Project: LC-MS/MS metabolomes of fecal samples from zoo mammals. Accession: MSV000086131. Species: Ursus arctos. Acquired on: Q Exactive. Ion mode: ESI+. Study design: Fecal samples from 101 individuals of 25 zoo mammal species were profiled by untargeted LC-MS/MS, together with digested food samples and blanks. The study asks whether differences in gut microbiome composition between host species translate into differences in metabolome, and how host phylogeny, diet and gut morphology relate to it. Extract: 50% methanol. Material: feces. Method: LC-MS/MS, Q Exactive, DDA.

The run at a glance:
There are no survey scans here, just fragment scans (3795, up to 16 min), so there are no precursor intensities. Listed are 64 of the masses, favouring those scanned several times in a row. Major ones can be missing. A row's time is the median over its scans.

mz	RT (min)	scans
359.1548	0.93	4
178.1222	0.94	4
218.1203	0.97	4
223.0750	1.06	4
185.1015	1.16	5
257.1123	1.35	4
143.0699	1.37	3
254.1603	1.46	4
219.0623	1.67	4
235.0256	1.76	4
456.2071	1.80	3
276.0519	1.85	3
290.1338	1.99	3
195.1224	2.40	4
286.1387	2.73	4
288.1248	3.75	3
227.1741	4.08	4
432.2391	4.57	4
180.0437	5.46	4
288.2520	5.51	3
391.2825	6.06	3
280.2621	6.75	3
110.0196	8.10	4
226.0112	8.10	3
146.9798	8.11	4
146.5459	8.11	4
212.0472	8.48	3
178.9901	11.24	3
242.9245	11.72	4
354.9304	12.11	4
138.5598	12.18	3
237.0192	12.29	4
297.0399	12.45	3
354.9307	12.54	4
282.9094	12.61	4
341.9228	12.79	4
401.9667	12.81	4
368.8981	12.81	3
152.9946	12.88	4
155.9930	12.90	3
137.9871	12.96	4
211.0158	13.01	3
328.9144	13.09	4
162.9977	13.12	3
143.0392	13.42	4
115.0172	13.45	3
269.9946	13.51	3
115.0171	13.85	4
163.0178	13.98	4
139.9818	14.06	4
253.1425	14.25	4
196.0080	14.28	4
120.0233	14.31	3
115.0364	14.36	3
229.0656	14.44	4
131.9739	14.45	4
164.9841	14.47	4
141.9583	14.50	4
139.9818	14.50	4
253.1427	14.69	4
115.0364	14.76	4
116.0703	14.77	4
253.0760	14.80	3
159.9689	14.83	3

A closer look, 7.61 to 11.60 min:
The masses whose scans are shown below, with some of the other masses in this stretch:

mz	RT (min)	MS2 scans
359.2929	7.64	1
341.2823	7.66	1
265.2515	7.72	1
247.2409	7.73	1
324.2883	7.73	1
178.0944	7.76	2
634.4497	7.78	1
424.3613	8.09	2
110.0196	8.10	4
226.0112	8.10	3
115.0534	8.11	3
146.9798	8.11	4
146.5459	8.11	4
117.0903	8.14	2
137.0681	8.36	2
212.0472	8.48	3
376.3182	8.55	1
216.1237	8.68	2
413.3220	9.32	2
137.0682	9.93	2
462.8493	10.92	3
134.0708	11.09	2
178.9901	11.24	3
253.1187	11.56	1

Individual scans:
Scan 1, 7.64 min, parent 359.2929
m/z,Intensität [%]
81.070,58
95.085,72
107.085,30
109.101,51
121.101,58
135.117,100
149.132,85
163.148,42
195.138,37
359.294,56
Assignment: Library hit: Lithocholic acid; C24H40O3; [M+H-H2O]+; CC(CCC(=O)O)C1CCC2C3CCC4CC(O)CCC4(C)C3CCC12C.
Peak formulas, by exact mass:
81.070 = C6H9+
95.085 = C7H11+
107.085 = C8H11+
109.101 = C8H13+
121.101 = C9H13+
135.117 = C10H15+
149.132 = C11H17+
163.148 = C12H19+
195.138 = C12H19O2+
359.294 = precursor

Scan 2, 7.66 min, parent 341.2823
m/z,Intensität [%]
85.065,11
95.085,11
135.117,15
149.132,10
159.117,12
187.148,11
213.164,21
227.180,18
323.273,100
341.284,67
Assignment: Composition C24H37O+; not identified further. Confidence 1.00. Likely class: Steroids and steroid derivatives.
Ranked candidates:
0.04 CC(CCC=O)C1CCC2C3CCC4CC(O)CCC4(C)C3=CCC12C as [M+H-H2O]+
0.03 CC(=O)CCCC1CCC2C3CC=C4CC(O)CCC4(C)C3CCC12C as [M+H-H2O]+
0.03 Lithocholic acid, CC(CCC(=O)O)C1CCC2C3CCC4CC(O)CCC4(C)C3CCC12C as [M+H-2H2O]+
0.90 none of these
Peak formulas, by exact mass:
85.065 = C5H9O+
95.085 = C7H11+
135.117 = C10H15+
149.132 = C11H17+
159.117 = C12H15+
187.148 = C14H19+
213.164 = C16H21+
227.180 = C17H23+
323.273 = C24H35+
341.284 = precursor

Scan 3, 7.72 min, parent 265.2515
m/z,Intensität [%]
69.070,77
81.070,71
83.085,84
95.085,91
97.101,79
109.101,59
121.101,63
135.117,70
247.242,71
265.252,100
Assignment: Composition C18H33O+; not identified further. Confidence 1.00. Likely class: Fatty Acyls.
Peak formulas, by exact mass:
69.070 = C5H9+
81.070 = C6H9+
83.085 = C6H11+
95.085 = C7H11+
97.101 = C7H13+
109.101 = C8H13+
121.101 = C9H13+
135.117 = C10H15+
247.242 = C18H31+
265.252 = precursor

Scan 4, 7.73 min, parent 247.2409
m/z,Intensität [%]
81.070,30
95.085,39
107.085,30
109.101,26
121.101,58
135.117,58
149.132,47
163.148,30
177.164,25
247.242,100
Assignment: Composition C18H31+; not identified further. Confidence 1.00.
Peak formulas, by exact mass:
81.070 = C6H9+
95.085 = C7H11+
107.085 = C8H11+
109.101 = C8H13+
121.101 = C9H13+
135.117 = C10H15+
149.132 = C11H17+
163.148 = C12H19+
177.164 = C13H21+
247.242 = precursor

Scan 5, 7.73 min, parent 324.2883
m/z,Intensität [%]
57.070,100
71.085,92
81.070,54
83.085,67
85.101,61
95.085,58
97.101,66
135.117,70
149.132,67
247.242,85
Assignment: Level 3: related to FA 18:1 amide, with +C2H2O (+42.0106 Da). Formula C20H37NO2, [M+H]+. Reads as an acetyl group added. The scaffold is a hypothesis.
Peak formulas, by exact mass:
57.070 = C4H9+
71.085 = C5H11+
81.070 = C6H9+
83.085 = C6H11+
85.101 = C6H13+
95.085 = C7H11+
97.101 = C7H13+
135.117 = C10H15+
149.132 = C11H17+
247.242 = C18H31+

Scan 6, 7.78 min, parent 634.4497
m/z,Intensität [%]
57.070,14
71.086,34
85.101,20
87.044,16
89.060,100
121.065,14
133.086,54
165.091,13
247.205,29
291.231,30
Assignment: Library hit: Nonoxynol-9; C33H60O10; [M+NH4]+; c1cc(OCCOCCOCCOCCOCCOCCOCCOCCOCCO)ccc1CCCCCCCCC.
Peak formulas, by exact mass:
57.070 = C4H9+
71.086 = C5H11+
85.101 = C6H13+
87.044 = C4H7O2+
89.060 = C4H9O2+
121.065 = C8H9O+
133.086 = C6H13O3+
165.091 = C10H13O2+
247.205 = C17H27O+
291.231 = C19H31O2+

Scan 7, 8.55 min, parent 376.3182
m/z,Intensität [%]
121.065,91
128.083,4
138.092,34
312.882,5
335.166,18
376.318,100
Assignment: By mass alone: 138.092 C8H12NO+, 121.065 C8H9O+. Candidate ion formulas, none certain: C24H42NO2+ 0.37. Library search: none.

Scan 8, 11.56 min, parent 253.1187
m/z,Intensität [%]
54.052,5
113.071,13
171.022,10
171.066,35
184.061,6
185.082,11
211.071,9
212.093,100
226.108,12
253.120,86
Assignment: Losses from the precursor: HCN to 226.108. By mass alone: 113.071 C5H9N2O+. Candidate ion formulas, none certain: C13H13N6+ 0.30. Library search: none.

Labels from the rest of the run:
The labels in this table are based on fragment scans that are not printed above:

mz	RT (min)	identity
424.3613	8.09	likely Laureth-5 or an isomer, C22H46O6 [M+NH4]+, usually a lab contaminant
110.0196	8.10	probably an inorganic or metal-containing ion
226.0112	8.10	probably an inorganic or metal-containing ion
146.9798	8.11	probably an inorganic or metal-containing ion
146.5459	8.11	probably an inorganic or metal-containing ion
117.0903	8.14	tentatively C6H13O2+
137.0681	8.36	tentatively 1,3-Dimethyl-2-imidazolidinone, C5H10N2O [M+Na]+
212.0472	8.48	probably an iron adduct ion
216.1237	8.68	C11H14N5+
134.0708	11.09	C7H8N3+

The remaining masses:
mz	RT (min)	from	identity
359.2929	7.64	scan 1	putatively Lithocholic acid, C24H40O3 [M+H-H2O]+
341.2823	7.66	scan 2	C24H37O+
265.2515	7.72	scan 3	C18H33O+
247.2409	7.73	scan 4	C18H31+
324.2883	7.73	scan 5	probably C20H37NO2 [M+H]+
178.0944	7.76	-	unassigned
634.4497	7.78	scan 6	putatively Nonoxynol-9, C33H60O10 [M+NH4]+, usually a lab contaminant
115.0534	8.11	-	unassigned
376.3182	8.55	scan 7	unassigned
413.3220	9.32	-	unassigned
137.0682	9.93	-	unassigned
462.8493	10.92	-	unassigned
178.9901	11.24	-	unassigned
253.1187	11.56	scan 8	unassigned